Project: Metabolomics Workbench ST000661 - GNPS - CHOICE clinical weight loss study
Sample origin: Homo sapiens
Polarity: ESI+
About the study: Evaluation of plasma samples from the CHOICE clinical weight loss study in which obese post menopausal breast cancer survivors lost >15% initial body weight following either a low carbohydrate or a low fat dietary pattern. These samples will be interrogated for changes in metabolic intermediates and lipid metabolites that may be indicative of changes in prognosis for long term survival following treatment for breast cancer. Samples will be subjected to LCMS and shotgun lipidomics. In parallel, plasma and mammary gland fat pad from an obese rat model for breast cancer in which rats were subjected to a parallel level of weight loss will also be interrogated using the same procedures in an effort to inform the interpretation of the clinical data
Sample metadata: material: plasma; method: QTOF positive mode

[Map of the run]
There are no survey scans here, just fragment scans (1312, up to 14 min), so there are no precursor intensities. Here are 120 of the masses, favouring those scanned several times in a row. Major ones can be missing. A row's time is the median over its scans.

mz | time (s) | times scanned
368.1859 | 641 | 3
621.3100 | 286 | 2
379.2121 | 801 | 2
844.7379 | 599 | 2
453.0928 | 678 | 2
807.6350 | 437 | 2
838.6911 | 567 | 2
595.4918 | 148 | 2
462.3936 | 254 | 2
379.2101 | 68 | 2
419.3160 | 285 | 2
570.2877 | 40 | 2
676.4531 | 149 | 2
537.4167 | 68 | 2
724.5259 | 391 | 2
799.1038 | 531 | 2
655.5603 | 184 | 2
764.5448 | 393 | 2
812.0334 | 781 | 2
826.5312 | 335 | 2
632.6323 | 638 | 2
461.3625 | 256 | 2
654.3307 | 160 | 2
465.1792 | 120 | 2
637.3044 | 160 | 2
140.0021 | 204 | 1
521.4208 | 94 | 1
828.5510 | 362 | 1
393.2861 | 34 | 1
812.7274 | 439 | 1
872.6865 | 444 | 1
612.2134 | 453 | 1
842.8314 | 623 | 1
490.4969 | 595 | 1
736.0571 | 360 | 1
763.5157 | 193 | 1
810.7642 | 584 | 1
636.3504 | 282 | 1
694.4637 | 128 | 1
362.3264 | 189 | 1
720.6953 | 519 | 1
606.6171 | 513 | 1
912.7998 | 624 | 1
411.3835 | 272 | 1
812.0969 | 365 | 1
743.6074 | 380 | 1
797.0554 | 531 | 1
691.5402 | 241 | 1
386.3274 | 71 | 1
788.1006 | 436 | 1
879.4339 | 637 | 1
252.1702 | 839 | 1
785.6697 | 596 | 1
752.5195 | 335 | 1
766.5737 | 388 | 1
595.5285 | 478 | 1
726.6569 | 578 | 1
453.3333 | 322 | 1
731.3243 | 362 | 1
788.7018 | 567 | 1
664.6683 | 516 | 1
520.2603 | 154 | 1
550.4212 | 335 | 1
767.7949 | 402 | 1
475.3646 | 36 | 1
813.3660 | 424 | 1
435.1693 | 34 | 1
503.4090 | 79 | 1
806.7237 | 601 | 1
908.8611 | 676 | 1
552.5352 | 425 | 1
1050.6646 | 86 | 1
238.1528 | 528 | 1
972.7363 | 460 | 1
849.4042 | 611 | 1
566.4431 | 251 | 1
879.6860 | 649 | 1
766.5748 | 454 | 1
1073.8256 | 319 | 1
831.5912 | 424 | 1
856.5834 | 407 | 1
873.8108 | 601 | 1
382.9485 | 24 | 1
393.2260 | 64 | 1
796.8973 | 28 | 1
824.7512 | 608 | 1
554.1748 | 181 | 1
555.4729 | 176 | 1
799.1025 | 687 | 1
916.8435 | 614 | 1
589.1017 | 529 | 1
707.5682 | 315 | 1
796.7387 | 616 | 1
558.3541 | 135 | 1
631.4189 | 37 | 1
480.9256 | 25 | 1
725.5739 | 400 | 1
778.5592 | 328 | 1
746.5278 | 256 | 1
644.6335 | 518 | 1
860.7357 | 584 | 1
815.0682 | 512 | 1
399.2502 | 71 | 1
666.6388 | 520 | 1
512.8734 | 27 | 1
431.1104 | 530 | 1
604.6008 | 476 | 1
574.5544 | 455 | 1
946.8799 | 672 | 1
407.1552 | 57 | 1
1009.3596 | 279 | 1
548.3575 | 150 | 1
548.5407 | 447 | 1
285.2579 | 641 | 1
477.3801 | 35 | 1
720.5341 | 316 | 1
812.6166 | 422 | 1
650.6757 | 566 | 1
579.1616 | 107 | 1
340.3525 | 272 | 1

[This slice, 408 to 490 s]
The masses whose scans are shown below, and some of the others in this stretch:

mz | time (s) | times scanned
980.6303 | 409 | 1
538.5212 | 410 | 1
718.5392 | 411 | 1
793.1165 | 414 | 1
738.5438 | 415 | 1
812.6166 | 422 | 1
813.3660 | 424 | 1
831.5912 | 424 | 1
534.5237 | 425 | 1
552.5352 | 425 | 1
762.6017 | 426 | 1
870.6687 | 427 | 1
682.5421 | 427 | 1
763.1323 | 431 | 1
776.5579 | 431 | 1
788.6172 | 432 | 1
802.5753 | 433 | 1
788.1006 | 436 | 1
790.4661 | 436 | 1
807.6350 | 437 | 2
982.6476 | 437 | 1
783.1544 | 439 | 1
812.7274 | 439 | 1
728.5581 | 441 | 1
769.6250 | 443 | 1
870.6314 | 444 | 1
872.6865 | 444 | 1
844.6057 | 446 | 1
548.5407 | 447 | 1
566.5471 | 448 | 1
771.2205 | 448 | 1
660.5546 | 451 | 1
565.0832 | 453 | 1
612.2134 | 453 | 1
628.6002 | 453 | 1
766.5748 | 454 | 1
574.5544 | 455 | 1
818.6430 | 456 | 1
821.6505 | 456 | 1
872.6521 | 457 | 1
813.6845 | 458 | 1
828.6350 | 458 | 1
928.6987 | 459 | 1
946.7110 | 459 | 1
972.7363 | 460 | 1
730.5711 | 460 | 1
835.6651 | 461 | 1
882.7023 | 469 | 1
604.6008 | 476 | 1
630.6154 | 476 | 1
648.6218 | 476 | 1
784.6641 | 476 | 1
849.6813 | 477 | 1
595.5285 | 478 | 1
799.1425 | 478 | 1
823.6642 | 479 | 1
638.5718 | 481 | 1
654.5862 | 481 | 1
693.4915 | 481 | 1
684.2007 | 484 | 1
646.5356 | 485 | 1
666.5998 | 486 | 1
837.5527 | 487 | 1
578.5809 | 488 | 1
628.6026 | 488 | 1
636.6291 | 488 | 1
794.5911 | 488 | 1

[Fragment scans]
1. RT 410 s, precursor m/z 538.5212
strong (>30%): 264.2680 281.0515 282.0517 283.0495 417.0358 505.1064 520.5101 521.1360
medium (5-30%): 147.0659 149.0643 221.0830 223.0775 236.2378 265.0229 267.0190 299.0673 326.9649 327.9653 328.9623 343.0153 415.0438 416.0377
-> Lipid: Cer 18:1;O2/16:0 (C34H67NO3, [M+H]+).
Peak assignments:
  236.2378: C16H30N+
  264.2680: C18H34N+
  520.5101: C34H66NO2+ loss of H2O

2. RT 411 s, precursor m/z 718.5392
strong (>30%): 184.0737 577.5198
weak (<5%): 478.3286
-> The ion is C39H77NO8P+. Estimated probability 0.99. Likely class: Glycerophospholipids.
Peak assignments:
  184.0737: C5H15NO4P+
  577.5198: C37H69O4+

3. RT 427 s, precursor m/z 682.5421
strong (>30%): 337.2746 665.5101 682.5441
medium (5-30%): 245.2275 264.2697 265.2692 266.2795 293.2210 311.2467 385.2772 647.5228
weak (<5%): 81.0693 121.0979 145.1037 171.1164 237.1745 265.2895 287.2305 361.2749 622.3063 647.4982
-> Ion formula probably C43H72NO5+.

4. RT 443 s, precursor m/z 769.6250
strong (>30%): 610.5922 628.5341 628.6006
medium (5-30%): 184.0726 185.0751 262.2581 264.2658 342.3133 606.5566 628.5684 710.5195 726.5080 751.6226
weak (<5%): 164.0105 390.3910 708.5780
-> The ion is C44H86N2O6P+.

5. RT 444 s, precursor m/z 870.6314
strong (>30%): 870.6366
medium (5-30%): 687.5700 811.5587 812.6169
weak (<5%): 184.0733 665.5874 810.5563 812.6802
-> Likely the lipid PC O-42:6 (C50H90NO7P, [M+Na]+). Estimated probability 0.85.
Peak assignments:
  811.5587: C47H81NaO7P+ loss of C3H9N
  870.6366: C50H90NNaO7P+ (precursor)

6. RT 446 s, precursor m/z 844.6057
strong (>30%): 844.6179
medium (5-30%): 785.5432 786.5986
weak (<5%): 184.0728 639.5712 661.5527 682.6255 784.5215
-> Ion formula probably C44H88NNaO10P+. This ion alone may not settle the call. Estimated probability 0.72.

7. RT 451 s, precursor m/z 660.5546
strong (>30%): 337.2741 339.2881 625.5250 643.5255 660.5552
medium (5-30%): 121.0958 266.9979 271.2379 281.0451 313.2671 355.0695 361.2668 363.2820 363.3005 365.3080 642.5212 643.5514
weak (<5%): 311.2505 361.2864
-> The ion is C41H74NO5+. This scan alone may not settle the call.

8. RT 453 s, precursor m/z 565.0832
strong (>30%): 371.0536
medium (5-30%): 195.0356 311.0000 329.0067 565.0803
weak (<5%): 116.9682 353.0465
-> Formula candidates: C16H27N2O16P2+ 0.31.

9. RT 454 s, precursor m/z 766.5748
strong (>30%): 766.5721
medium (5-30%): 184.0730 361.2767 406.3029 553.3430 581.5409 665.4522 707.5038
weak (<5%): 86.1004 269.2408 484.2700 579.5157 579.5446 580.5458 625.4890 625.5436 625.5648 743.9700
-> Ion formula probably C44H81NO7P+. Estimated probability 0.76. Likely class: Glycerophospholipids.
Peak assignments:
  184.0730: C5H15NO4P+
  361.2767: C26H35N+•
  579.5157: C40H67O2+
  580.5458: C40H70NO+
  665.4522: C38H66O7P+
  707.5038: C41H72O7P+ loss of C3H9N
  766.5721: C44H81NO7P+ (precursor)

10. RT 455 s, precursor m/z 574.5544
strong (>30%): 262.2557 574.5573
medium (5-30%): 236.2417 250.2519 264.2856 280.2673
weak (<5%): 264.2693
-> Ion formula probably C38H72NO2+. This ion alone may not settle the call.

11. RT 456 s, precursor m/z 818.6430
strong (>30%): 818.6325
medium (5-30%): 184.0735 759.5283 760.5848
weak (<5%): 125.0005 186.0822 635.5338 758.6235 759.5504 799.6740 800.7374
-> Ion formula probably C47H90NNaO6P+. This ion alone may not settle the call. Estimated probability 0.56.

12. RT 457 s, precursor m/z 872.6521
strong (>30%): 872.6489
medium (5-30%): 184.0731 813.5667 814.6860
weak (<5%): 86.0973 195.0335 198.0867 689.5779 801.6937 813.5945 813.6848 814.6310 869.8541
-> Ion formula probably C50H92NNaO7P+.

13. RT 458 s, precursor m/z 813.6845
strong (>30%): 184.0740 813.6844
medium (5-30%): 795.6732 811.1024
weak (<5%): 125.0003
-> Level 3: SM 42:2;O2 | C47H93N2O6P | [M+H]+.
Peak assignments:
  125.0003: C2H6O4P+
  184.0740: C5H15NO4P+
  795.6732: C47H92N2O5P+ loss of H2O
  813.6844: C47H94N2O6P+ (precursor)

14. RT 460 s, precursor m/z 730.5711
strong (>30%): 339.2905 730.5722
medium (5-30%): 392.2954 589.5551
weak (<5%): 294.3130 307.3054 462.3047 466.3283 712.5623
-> A weak lead: PE O-36:2, C41H80NO7P, [M+H]+. Estimated probability 0.55.
Peak assignments:
  339.2905: C21H39O3+
  392.2954: C27H38NO+
  466.3283: C23H49NO6P+
  589.5551: C39H73O3+
  712.5623: C41H79NO6P+ loss of H2O
  730.5722: C41H81NO7P+ (precursor)

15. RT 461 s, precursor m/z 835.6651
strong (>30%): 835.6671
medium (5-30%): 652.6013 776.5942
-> Elutes with scan 13, and together they fit one molecule, C47H93N2O6P, as [M+H]+ there and [M+Na]+ here. Likely the lipid SM 42:2;O2 (C47H93N2O6P, [M+Na]+). Estimated probability 0.82.
Peak assignments:
  776.5942: C44H84NNaO6P+ loss of C3H9N
  835.6671: C47H93N2NaO6P+ (precursor)

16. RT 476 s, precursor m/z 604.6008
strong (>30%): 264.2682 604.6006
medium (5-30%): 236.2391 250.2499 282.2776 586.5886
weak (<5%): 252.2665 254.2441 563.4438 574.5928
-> Ion formula probably C40H78NO2+. This scan alone may not settle the call. Estimated probability 0.72.
Peak assignments:
  264.2682: C18H34N+
  604.6006: C40H78NO2+ (precursor)

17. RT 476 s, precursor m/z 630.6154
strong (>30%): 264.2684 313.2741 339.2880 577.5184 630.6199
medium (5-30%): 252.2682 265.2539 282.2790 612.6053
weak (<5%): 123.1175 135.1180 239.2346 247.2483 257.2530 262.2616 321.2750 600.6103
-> Ion formula probably C42H80NO2+. This scan alone may not settle the call.

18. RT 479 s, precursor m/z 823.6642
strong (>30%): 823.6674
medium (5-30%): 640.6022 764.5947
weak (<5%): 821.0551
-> C46H93N2NaO6P+; most likely C46H93N2O6P as [M+Na]+. No structure assigned. Estimated probability 0.99. Likely class: Sphingolipids.
Peak assignments:
  764.5947: C43H84NNaO6P+ loss of C3H9N
  823.6674: C46H93N2NaO6P+ (precursor)

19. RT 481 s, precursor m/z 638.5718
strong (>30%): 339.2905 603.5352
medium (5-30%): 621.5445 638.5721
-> Level 3: DG 18:1_18:1 | C39H72O5 | [M+NH4]+. Double-bond positions are not determined.
Peak assignments:
  339.2905: C21H39O3+
  603.5352: C39H71O4+ loss of H2O + NH3
  621.5445: C39H73O5+ loss of NH3
  638.5721: C39H76NO5+ (precursor)

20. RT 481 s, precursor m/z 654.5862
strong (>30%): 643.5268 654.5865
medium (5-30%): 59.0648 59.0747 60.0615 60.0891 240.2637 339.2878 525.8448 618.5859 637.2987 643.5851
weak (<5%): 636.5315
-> Ion formula probably C39H77N2O5+. What was isolated is the M+1 isotope of that ion.

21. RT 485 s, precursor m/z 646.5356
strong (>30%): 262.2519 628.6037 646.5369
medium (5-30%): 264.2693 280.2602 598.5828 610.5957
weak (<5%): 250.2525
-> Ion formula probably C38H73NNaO5+. This ion alone may not settle the call. Much of the strong signal is not assigned to this ion.

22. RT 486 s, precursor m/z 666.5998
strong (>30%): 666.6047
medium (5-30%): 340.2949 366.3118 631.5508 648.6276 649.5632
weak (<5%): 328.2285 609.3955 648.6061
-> Ion formula probably C41H80NO5+. This scan alone may not settle the call.

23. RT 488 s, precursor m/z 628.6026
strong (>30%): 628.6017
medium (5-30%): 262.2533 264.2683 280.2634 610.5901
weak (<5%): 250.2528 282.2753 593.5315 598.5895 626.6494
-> The ion is C42H78NO2+. Estimated probability 0.99.
Peak assignments:
  250.2528: C17H32N+
  262.2533: C18H32N+
  264.2683: C18H34N+
  280.2634: C18H34NO+
  610.5901: C42H76NO+ loss of H2O
  628.6017: C42H78NO2+ (precursor)

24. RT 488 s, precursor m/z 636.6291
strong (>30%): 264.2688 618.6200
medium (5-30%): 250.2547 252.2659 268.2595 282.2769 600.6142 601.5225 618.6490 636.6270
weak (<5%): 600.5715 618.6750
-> Ion formula probably C41H82NO3+. This ion alone may not settle the call. Estimated probability 0.79.
Peak assignments:
  250.2547: C17H32N+
  264.2688: C18H34N+
  618.6200: C41H80NO2+ loss of H2O
  636.6270: C41H82NO3+ (precursor)

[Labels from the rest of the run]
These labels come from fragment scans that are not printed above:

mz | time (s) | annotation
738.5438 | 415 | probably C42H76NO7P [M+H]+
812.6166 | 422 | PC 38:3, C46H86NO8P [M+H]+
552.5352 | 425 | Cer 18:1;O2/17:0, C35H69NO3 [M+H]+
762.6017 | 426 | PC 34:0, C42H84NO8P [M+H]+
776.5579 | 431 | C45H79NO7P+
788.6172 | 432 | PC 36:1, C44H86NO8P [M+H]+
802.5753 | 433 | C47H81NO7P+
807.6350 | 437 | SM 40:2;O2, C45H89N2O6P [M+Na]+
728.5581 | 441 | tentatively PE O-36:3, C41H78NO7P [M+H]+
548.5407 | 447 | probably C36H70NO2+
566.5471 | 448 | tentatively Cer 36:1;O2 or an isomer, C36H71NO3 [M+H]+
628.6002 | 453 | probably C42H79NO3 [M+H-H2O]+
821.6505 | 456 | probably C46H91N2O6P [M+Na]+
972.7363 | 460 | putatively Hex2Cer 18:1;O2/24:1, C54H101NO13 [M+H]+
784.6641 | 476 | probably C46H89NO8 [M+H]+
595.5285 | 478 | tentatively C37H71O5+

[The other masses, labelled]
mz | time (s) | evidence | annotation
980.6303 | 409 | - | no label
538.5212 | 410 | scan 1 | Cer 18:1;O2/16:0, C34H67NO3 [M+H]+
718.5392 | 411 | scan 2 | C39H77NO8P+
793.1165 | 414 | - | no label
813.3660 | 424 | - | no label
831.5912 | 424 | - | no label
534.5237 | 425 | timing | probably [M+H-H2O]+ of the molecule that gives 552.5352 (Cer 18:1;O2/17:0)
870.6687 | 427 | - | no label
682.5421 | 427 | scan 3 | tentatively C43H72NO5+
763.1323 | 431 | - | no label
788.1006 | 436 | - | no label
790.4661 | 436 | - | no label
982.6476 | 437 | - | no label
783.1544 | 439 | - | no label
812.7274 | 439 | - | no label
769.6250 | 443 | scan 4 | probably C44H86N2O6P+
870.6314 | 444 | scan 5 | likely PC O-42:6, C50H90NO7P [M+Na]+
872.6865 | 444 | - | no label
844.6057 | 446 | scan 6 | tentatively C44H88NNaO10P+
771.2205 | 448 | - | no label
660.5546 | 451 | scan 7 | probably C41H74NO5+
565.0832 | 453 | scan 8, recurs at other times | no label (perhaps background, or a peak's tail)
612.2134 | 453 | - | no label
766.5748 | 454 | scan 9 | tentatively C44H81NO7P+
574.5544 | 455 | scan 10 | tentatively C38H72NO2+
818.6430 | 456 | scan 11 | tentatively C47H90NNaO6P+
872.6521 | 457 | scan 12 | tentatively C50H92NNaO7P+
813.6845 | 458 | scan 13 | SM 42:2;O2, C47H93N2O6P [M+H]+
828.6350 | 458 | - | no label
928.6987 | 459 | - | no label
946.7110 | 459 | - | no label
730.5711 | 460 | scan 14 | tentatively PE O-36:2, C41H80NO7P [M+H]+
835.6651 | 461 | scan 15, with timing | probably [M+Na]+ of the molecule that gives 813.6845 (SM 42:2;O2)
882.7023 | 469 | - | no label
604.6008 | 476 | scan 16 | tentatively C40H78NO2+
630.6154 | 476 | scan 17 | tentatively C42H80NO2+
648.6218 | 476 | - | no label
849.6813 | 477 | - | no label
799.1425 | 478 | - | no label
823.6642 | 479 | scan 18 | probably C46H93N2O6P [M+Na]+
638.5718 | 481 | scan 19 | DG 18:1_18:1, C39H72O5 [M+NH4]+
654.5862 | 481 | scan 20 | perhaps an isotope peak of C39H77N2O5+
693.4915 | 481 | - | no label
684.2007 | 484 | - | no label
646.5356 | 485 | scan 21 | tentatively C38H73NNaO5+ (the spectrum may be mixed)
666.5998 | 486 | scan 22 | tentatively C41H80NO5+
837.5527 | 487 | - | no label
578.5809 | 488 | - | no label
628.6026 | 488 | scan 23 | C42H78NO2+
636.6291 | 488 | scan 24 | tentatively C41H82NO3+
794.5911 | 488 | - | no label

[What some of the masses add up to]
- At 425 s, 2 masses probably come from one molecule, Cer 18:1;O2/17:0 (C35H69NO3): 552.5352 [M+H]+ and 534.5237 [M+H-H2O]+.
- At 458 s, 2 masses probably come from one molecule, SM 42:2;O2 (C47H93N2O6P): 813.6845 [M+H]+ and 835.6651 [M+Na]+.